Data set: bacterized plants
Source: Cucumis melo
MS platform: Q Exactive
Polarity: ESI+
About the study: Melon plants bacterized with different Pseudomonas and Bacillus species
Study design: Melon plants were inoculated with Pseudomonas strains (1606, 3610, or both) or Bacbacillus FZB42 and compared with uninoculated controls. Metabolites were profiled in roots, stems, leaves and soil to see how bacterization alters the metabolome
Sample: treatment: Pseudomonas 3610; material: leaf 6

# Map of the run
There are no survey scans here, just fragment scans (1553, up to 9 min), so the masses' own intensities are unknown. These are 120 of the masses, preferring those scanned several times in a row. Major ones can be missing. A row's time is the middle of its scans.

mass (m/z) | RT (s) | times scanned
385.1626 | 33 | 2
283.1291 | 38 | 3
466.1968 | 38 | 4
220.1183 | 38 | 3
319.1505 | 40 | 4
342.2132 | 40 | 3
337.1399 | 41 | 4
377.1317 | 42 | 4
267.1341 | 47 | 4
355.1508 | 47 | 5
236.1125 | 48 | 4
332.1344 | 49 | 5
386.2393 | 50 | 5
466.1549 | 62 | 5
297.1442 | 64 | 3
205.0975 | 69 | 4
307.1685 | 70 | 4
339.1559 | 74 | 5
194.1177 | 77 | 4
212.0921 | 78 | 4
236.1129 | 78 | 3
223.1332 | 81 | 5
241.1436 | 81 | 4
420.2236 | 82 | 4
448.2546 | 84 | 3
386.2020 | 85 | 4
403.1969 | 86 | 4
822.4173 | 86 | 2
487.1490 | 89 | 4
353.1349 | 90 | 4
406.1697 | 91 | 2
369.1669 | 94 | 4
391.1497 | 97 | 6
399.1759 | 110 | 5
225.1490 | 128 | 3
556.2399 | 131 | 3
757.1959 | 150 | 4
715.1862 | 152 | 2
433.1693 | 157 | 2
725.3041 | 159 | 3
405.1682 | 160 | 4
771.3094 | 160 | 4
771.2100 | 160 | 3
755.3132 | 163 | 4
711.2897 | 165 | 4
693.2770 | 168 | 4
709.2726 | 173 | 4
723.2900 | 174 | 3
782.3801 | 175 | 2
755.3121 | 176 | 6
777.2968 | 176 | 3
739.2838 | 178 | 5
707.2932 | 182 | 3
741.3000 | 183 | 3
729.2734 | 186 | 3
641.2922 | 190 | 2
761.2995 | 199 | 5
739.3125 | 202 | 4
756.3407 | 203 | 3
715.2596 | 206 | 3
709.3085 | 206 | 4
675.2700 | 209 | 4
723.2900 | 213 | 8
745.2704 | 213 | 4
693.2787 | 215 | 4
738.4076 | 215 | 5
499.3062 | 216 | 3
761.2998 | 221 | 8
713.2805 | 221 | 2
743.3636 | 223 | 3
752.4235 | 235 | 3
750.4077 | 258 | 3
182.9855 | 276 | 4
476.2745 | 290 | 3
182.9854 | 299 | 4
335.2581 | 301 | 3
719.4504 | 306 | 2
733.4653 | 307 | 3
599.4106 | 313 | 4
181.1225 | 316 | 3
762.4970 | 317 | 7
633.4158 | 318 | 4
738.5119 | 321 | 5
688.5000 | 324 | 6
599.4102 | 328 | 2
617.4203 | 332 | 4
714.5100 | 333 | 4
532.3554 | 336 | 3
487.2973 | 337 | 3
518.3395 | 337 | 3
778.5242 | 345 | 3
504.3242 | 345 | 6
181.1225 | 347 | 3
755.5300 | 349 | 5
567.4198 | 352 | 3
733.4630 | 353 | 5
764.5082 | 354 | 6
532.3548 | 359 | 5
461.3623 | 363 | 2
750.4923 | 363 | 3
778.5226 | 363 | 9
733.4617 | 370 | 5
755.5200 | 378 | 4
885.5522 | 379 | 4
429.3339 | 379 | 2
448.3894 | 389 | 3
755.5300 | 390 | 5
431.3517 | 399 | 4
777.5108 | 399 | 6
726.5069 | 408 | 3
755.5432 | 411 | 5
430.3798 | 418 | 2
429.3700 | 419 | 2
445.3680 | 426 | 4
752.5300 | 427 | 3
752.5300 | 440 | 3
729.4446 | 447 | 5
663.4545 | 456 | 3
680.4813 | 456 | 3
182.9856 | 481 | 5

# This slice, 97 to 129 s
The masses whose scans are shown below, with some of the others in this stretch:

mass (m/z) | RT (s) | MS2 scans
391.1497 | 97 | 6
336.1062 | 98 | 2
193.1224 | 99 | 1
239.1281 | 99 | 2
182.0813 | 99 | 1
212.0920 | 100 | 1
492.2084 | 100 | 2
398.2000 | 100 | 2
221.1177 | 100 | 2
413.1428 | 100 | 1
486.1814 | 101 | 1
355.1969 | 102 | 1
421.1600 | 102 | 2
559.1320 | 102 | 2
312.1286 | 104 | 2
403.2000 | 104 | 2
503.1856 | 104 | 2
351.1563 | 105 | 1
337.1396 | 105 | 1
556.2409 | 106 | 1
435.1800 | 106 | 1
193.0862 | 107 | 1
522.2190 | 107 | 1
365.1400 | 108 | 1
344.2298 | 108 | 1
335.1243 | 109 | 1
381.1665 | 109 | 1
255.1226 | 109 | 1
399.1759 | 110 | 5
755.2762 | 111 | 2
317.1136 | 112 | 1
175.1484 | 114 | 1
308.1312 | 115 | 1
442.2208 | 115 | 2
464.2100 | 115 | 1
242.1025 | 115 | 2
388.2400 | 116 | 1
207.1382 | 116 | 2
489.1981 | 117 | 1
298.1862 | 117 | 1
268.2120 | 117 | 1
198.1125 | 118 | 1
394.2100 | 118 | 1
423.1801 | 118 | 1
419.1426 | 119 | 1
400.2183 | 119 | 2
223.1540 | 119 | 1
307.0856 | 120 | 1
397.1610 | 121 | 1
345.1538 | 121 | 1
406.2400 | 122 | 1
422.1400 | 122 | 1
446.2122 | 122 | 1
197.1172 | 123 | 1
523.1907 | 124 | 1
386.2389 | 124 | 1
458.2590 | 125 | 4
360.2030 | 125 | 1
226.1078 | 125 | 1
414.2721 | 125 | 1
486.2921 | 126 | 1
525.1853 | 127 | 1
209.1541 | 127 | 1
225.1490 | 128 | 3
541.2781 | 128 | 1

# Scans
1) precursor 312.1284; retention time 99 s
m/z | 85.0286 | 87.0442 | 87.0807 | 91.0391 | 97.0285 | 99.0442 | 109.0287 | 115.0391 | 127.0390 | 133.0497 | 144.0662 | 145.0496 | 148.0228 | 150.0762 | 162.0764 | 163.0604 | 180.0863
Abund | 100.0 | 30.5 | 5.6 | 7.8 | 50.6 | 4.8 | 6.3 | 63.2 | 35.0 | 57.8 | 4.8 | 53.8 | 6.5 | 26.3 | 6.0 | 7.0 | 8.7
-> Precursor loses C6H10O5 to 150.0762. Small ions: 163.0604 C6H11O5+, 162.0764 C6H12NO4+, 150.0762 C5H12NO4+, 133.0497 C5H9O4+, 127.0390 C6H7O3+, 115.0391 C5H7O3+, 109.0287 C6H5O2+, 97.0285 C5H5O2+, 91.0391 C3H7O3+, 87.0807 C5H11O+, 87.0442 C4H7O2+, 85.0286 C4H5O2+.

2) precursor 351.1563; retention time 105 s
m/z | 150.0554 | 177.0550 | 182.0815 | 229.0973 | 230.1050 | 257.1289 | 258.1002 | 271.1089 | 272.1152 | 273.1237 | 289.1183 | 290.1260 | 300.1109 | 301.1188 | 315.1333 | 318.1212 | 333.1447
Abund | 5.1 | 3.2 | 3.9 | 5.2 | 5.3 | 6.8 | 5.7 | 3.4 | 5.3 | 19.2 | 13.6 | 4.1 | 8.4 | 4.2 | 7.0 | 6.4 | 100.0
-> Ion C17H23N2O6+, likely [M+H]+ of C17H22N2O6; structure open. (p = 0.94).
Annotated peaks:
150.0554 C8H8NO2+
229.0973 C13H13N2O2+
257.1289 C15H17N2O2+
273.1237 C15H17N2O3+
289.1183 C15H17N2O4+
301.1188 C16H17N2O4+
315.1333 C17H19N2O4+
333.1447 C17H21N2O5+

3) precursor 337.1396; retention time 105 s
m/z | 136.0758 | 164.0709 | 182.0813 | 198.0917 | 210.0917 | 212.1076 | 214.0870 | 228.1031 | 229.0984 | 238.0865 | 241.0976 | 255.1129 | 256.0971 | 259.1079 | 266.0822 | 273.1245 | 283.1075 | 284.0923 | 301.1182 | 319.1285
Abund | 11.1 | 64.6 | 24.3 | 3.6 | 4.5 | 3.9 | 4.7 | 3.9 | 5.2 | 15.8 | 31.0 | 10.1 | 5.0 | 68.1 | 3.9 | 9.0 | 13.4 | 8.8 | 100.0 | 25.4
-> Ion C16H21N2O6+, likely [M+H]+ of C16H20N2O6; structure open. (p = 0.96).
Annotated peaks:
136.0758 C8H10NO+
164.0709 C9H10NO2+
182.0813 C9H12NO3+
210.0917 C14H12NO+
214.0870 C13H12NO2+
229.0984 C13H13N2O2+
238.0865 C15H12NO2+
241.0976 C14H13N2O2+
255.1129 C15H15N2O2+
256.0971 C15H14NO3+
259.1079 C14H15N2O3+
273.1245 C15H17N2O3+
283.1075 C16H15N2O3+
284.0923 C16H14NO4+
301.1182 C16H17N2O4+
319.1285 C16H19N2O5+

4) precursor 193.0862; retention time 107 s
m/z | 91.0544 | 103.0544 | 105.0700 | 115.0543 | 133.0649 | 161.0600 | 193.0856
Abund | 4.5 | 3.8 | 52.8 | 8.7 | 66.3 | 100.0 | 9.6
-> Composition C11H13O3+; not identified further. (p = 1.00). Likely class: Phenols.
Annotated peaks:
91.0544 C7H7+
105.0700 C8H9+
115.0543 C9H7+
133.0649 C9H9O+
161.0600 C10H9O2+
193.0856 C11H13O3+ (precursor)

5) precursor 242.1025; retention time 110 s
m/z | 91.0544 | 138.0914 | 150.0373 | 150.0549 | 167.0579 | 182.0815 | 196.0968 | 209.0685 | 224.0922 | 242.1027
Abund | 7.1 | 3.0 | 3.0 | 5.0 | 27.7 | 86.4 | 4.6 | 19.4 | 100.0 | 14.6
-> Composition C11H16NO5+; not identified further. (p = 1.00).
Annotated peaks:
91.0544 C7H7+
150.0549 C8H8NO2+
167.0579 C8H9NO3+•
182.0815 C9H12NO3+
196.0968 C10H14NO3+
209.0685 C10H11NO4+•
224.0922 C11H14NO4+
242.1027 C11H16NO5+ (precursor)

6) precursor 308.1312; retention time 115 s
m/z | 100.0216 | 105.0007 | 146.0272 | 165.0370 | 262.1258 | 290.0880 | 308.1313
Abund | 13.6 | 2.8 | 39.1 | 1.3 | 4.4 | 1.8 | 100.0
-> Ranked ion formulas (unconfirmed): C16H22NO3S+, score 0.86. The first would be C16H21NO3S as [M+H]+. Under C16H22NO3S+: fragments: 262.1258 C15H20NOS+, 146.0272 C5H8NO2S+, 105.0007 C3H5O2S+, 100.0216 C4H6NS+. Precursor loses CH2O2 to 262.1258.

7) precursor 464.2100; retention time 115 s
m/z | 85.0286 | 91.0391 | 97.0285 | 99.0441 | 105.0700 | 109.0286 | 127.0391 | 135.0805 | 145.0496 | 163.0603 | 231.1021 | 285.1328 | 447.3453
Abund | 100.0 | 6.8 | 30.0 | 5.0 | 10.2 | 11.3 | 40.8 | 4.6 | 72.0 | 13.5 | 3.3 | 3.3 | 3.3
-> Ranked ion formulas (unconfirmed): C24H34NO6S+, score 0.27. Small ions: 127.0391 C6H7O3+, 109.0286 C6H5O2+, 105.0700 C8H9+, 97.0285 C5H5O2+, 91.0391 C3H7O3+, 85.0286 C4H5O2+.

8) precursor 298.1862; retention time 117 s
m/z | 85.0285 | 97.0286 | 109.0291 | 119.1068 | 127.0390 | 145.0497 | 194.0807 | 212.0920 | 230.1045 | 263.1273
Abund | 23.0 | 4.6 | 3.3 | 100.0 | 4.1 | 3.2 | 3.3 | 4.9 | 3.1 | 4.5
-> Ion C12H28NO7+, likely [M+NH4]+ of C12H24O7; structure open. (p = 0.98).
Annotated peaks:
85.0285 C4H5O2+
97.0286 C5H5O2+
119.1068 C6H15O2+
127.0390 C6H7O3+

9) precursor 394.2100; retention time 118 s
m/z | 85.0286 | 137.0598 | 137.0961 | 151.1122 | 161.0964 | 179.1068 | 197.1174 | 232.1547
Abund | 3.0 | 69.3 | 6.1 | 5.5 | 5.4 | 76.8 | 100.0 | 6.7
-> Ion C17H32NO9+, likely [M+NH4]+ of C17H28O9; structure open. (p = 0.94).
Annotated peaks:
137.0598 C8H9O2+
137.0961 C9H13O+
151.1122 C10H15O+
161.0964 C11H13O+
179.1068 C11H15O2+
197.1174 C11H17O3+
232.1547 C11H22NO4+

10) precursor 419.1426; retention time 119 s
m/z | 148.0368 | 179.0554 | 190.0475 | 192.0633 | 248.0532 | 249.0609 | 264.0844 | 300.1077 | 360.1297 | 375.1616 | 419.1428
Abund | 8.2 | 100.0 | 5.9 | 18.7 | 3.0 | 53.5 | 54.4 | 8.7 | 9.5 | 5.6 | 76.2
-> Tentative composition C18H24N2NaO8+. This ion alone may not settle the call. (p = 0.80).
Annotated peaks:
148.0368 C6H7NNaO2+
179.0554 C6H11O6+
190.0475 C8H9NNaO3+
192.0633 C8H11NNaO3+
249.0609 C9H13O8+
264.0844 C11H15NNaO5+
300.1077 C13H18NO7+
419.1428 C18H24N2NaO8+ (precursor)

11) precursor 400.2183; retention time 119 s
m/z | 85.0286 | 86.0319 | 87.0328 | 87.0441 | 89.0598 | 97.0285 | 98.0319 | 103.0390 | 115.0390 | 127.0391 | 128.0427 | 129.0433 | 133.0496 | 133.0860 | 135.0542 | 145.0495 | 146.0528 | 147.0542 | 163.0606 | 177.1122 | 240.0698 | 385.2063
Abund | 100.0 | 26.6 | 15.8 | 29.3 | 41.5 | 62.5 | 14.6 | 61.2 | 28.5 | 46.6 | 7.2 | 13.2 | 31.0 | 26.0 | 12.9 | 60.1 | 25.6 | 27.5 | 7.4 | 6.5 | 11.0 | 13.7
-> Ion C16H34NO10+, likely [M+NH4]+ of C16H30O10; structure open. (p = 0.89). Likely class: Fatty Acyls. This scan alone may not settle the call.
Possible structures for C16H30O10 [M+NH4]+ (probability):
8% CC(C)CCOC1OC(COC2OCC(O)C(O)C2O)C(O)C(O)C1O
6% CCCCCOC1OC(COC2OCC(O)C(O)C2O)C(O)C(O)C1O (in silico)
86% not listed
Annotated peaks:
85.0286 C4H5O2+
87.0441 C4H7O2+
89.0598 C4H9O2+
97.0285 C5H5O2+
103.0390 C4H7O3+
115.0390 C5H7O3+
127.0391 C6H7O3+
133.0496 C5H9O4+
133.0860 C6H13O3+
145.0495 C6H9O4+
163.0606 C6H11O5+
177.1122 C8H17O4+

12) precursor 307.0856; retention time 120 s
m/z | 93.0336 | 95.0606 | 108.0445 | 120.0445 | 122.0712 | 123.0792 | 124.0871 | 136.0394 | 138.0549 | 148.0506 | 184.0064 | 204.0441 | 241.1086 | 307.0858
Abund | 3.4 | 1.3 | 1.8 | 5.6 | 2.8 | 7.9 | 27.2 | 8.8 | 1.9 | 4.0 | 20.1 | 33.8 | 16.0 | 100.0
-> [M+H]+ of C13H14N4O3S, probably Cc1cc(C)nc(NS(=O)(=O)c2ccc(NC=O)cc2)n1. (p = 0.73). Likely class: Benzene and substituted derivatives.
Possible structures for C13H14N4O3S [M+H]+ (probability):
73% Cc1cc(C)nc(NS(=O)(=O)c2ccc(NC=O)cc2)n1
27% not listed
Annotated peaks:
93.0336 C6H5O+
108.0445 C6H6NO+
120.0445 C7H6NO+ (piece *c1ccc(NC=O)cc1)
122.0712 C6H8N3+ (piece *Nc1nc(C)cc(C)n1)
123.0792 C6H9N3+•
124.0871 C6H10N3+ (piece *Nc1nc(C)cc(C)n1)
136.0394 C7H6NO2+
138.0549 C7H8NO2+
148.0506 C7H6N3O+
184.0064 C7H6NO3S+ (piece *S(=O)(=O)c1ccc(NC=O)cc1)
204.0441 C6H10N3O3S+
241.1086 C13H13N4O+
307.0858 C13H15N4O3S+ (precursor)

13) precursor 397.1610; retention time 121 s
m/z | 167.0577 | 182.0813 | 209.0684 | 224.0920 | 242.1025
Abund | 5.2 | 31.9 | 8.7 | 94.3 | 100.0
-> Tentative composition C18H25N2O8+. (p = 0.83).
Annotated peaks:
182.0813 C9H12NO3+
224.0920 C11H14NO4+
242.1025 C11H16NO5+

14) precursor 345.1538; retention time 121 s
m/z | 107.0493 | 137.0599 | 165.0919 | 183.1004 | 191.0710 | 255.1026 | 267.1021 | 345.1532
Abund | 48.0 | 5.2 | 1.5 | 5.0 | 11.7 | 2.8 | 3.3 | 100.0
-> Precursor loses C6H10O5 to 183.1004. Small ions: 107.0493 C7H7O+.

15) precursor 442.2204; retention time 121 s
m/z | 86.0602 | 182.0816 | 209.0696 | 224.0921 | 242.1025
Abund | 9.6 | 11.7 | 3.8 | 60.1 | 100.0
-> Ranked ion formulas (unconfirmed): C23H33NNaO6+, score 0.22. Small ions: 86.0602 C4H8NO+.

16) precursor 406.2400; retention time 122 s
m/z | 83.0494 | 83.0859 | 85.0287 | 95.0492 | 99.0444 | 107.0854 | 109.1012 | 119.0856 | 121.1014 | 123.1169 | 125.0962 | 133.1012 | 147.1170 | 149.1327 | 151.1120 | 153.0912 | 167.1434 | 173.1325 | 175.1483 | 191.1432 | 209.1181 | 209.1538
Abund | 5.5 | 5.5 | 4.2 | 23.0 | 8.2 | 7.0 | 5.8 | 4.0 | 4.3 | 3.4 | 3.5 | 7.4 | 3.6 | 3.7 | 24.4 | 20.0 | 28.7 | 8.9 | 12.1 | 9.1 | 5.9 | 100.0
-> Ranked ion formulas (unconfirmed): C23H36NO3S+, score 0.38. Small ions: 173.1325 C13H17+, 167.1434 C11H19O+, 151.1120 C10H15O+, 133.1012 C10H13+, 109.1012 C8H13+, 107.0854 C8H11+, 99.0444 C5H7O2+, 95.0492 C6H7O+, 83.0859 C6H11+, 83.0494 C5H7O+.

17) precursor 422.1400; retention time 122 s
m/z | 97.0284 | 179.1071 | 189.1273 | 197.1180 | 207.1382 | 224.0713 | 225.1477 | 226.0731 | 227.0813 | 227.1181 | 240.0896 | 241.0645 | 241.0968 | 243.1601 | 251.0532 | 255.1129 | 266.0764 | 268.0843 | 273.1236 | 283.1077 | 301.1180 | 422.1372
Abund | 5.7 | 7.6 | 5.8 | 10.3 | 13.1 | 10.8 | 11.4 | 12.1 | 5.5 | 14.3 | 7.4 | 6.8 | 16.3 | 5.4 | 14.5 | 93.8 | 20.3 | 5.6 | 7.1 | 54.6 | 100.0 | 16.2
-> Composition C19H24N3O6S+; not identified further. (p = 0.96). Likely class: Carboxylic acids and derivatives.
Annotated peaks:
97.0284 C5H5O2+
179.1071 C11H15O2+
189.1273 C13H17O+
197.1180 C11H17O3+
207.1382 C13H19O2+
224.0713 C14H10NO2+
226.0731 C13H10N2O2+•
227.0813 C13H11N2O2+
227.1181 C14H15N2O+
241.0968 C14H13N2O2+
251.0532 C16H11OS+
255.1129 C15H15N2O2+
273.1236 C15H17N2O3+
283.1077 C16H15N2O3+
301.1180 C16H17N2O4+
422.1372 C19H24N3O6S+ (precursor)

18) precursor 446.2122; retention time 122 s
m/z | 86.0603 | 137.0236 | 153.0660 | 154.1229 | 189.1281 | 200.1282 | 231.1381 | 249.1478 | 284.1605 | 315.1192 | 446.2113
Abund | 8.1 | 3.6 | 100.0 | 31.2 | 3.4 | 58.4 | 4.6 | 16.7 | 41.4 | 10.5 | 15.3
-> Ranked ion formulas (unconfirmed): C23H32N3O4S+, score 0.16. Small ions: 154.1229 C9H16NO+, 153.0660 C7H9N2O2+, 86.0603 C4H8NO+.

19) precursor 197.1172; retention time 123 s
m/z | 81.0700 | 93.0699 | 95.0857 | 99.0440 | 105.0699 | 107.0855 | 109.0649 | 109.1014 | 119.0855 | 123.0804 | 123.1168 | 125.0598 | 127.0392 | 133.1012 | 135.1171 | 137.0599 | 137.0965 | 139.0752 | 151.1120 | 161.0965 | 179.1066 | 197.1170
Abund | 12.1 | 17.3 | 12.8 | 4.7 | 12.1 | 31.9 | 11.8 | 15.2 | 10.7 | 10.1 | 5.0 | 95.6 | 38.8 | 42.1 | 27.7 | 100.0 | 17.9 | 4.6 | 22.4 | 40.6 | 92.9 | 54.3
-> [M+H]+ of C11H16O3; best candidate, uncertain: Loliolide, CC1(C)CC(O)CC2(C)OC(=O)C=C12. (p = 0.60).
Possible structures for C11H16O3 [M+H]+ (probability):
60% Loliolide, CC1(C)CC(O)CC2(C)OC(=O)C=C12
40% not listed
Annotated peaks:
81.0700 C6H9+
93.0699 C7H9+
95.0857 C7H11+
99.0440 C5H7O2+
105.0699 C8H9+
107.0855 C8H11+
109.0649 C7H9O+
109.1014 C8H13+
119.0855 C9H11+
123.0804 C8H11O+
123.1168 C9H15+
125.0598 C7H9O2+
127.0392 C6H7O3+
133.1012 C10H13+
135.1171 C10H15+
137.0599 C8H9O2+
137.0965 C9H13O+
139.0752 C8H11O2+
151.1120 C10H15O+
161.0965 C11H13O+
179.1066 C11H15O2+
197.1170 C11H17O3+ (precursor)

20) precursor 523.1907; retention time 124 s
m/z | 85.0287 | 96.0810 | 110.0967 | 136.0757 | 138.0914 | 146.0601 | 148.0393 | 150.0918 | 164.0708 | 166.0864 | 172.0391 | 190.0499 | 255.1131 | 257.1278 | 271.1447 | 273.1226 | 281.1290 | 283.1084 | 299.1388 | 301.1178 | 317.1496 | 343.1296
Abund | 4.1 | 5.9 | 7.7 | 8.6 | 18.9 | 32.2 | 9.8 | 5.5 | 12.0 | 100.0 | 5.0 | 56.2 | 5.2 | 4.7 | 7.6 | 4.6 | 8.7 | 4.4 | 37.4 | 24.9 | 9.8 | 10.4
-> Tentative composition C24H31N2O11+. (p = 0.58).
Annotated peaks:
85.0287 C4H5O2+
96.0810 C6H10N+
110.0967 C7H12N+
136.0757 C8H10NO+
138.0914 C8H12NO+
146.0601 C9H8NO+
148.0393 C8H6NO2+
150.0918 C9H12NO+
164.0708 C9H10NO2+
166.0864 C9H12NO2+
172.0391 C10H6NO2+
190.0499 C10H8NO3+
255.1131 C15H15N2O2+
257.1278 C15H17N2O2+
271.1447 C16H19N2O2+
273.1226 C15H17N2O3+
281.1290 C17H17N2O2+
283.1084 C16H15N2O3+
299.1388 C17H19N2O3+
301.1178 C16H17N2O4+
317.1496 C17H21N2O4+
343.1296 C18H19N2O5+

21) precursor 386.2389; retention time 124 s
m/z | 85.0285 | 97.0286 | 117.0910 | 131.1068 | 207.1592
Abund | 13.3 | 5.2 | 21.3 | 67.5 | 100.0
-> Ion C16H36NO9+, likely [M+NH4]+ of C16H32O9; structure open. (p = 0.99).
Annotated peaks:
85.0285 C4H5O2+
97.0286 C5H5O2+
117.0910 C6H13O2+
131.1068 C7H15O2+
207.1592 C10H23O4+

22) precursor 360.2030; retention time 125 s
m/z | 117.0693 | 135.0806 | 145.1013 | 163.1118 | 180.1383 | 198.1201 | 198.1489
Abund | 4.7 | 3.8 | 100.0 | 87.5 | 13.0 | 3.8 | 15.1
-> Ranked ion formulas (unconfirmed): C17H30NO7+, score 0.38. Precursor loses C6H10O5 to 198.1489, C6H12O6 to 180.1383. Small ions: 163.1118 C11H15O+, 145.1013 C11H13+.

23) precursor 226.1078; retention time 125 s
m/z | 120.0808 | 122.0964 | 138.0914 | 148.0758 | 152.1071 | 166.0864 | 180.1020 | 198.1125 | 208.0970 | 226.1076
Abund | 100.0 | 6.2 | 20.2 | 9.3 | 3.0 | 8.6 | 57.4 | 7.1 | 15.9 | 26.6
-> Ion C11H16NO4+, likely [M+H]+ of C11H15NO4; structure open. (p = 0.96).
Annotated peaks:
120.0808 C8H10N+
122.0964 C8H12N+
138.0914 C8H12NO+
148.0758 C9H10NO+
166.0864 C9H12NO2+
180.1020 C10H14NO2+
198.1125 C10H16NO3+
208.0970 C11H14NO3+
226.1076 C11H16NO4+ (precursor)

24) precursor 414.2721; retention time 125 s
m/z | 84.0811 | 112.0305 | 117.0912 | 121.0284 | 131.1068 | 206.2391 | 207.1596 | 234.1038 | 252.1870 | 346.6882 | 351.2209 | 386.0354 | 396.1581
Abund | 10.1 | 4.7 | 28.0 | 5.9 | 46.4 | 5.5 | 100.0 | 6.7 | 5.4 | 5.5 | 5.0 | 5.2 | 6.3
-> Tentative composition C18H40NO9+. (p = 0.64).
Annotated peaks:
117.0912 C6H13O2+
121.0284 C7H5O2+
131.1068 C7H15O2+
207.1596 C10H23O4+

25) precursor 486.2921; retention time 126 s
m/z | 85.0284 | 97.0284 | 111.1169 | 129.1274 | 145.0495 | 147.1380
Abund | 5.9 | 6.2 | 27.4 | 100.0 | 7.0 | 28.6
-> Ion C21H44NO11+, likely [M+NH4]+ of C21H40O11; structure open. (p = 0.89).
Annotated peaks:
85.0284 C4H5O2+
97.0284 C5H5O2+
111.1169 C8H15+
129.1274 C8H17O+
145.0495 C6H9O4+
147.1380 C8H19O2+

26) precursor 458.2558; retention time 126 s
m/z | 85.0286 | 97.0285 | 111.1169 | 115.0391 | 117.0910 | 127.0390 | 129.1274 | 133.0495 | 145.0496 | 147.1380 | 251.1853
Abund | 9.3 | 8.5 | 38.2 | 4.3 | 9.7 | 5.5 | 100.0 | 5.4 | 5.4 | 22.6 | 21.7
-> Ranked ion formulas (unconfirmed): C26H36NO6+, score 0.27. Small ions: 147.1380 C8H19O2+, 129.1274 C8H17O+, 127.0390 C6H7O3+, 117.0910 C6H13O2+, 111.1169 C8H15+, 97.0285 C5H5O2+, 85.0286 C4H5O2+.

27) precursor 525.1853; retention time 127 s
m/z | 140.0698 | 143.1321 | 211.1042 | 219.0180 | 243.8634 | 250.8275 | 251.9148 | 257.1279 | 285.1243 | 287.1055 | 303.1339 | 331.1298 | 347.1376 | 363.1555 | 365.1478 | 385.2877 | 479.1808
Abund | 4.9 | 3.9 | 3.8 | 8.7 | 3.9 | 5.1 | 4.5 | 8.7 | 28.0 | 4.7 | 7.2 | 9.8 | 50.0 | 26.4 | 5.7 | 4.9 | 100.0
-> Precursor loses CH2O2 to 479.1808.

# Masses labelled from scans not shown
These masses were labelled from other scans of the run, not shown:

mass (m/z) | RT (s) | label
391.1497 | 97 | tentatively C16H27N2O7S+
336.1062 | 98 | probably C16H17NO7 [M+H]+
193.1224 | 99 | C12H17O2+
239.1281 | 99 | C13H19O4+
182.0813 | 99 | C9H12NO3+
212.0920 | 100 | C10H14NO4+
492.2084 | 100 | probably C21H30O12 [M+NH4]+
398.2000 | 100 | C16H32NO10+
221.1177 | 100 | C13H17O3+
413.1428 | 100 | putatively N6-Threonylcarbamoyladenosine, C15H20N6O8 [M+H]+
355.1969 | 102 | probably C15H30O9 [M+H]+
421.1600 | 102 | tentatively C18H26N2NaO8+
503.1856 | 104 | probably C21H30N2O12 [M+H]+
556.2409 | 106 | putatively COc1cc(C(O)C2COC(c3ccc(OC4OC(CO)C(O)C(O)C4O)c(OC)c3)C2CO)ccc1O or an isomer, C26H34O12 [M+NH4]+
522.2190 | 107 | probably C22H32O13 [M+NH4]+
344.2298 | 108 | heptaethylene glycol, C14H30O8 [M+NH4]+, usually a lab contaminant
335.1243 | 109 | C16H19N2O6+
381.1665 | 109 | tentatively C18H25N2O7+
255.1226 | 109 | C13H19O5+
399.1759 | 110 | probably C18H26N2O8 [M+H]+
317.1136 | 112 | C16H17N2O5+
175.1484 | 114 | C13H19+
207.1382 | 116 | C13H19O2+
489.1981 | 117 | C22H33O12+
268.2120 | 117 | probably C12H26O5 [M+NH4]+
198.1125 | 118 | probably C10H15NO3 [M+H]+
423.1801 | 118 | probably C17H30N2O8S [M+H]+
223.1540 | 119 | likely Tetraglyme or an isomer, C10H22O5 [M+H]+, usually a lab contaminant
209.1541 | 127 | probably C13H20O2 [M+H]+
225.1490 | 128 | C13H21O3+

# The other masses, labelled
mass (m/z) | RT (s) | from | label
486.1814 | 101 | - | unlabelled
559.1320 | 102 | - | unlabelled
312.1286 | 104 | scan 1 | unlabelled
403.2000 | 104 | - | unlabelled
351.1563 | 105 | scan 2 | probably C17H22N2O6 [M+H]+
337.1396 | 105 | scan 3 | probably C16H20N2O6 [M+H]+
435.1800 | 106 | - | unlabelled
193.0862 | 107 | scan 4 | C11H13O3+
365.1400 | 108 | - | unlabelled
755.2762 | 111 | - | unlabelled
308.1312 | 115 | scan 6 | unlabelled
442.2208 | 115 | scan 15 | unlabelled
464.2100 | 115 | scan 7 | unlabelled
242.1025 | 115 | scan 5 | C11H16NO5+
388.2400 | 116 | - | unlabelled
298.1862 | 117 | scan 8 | probably C12H24O7 [M+NH4]+
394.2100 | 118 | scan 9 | probably C17H28O9 [M+NH4]+
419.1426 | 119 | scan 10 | tentatively C18H24N2NaO8+
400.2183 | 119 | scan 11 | probably C16H30O10 [M+NH4]+
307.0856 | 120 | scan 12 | likely Cc1cc(C)nc(NS(=O)(=O)c2ccc(NC=O)cc2)n1, C13H14N4O3S [M+H]+
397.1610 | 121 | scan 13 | tentatively C18H25N2O8+
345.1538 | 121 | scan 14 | unlabelled
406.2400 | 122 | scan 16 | unlabelled
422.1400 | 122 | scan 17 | C19H24N3O6S+
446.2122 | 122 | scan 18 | unlabelled
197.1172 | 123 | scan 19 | tentatively Loliolide, C11H16O3 [M+H]+
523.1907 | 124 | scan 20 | tentatively C24H31N2O11+
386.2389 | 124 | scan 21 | probably C16H32O9 [M+NH4]+
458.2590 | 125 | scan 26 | unlabelled
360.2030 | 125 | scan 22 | unlabelled
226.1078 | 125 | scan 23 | probably C11H15NO4 [M+H]+
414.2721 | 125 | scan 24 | tentatively C18H40NO9+
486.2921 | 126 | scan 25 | probably C21H40O11 [M+NH4]+
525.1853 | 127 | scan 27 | unlabelled
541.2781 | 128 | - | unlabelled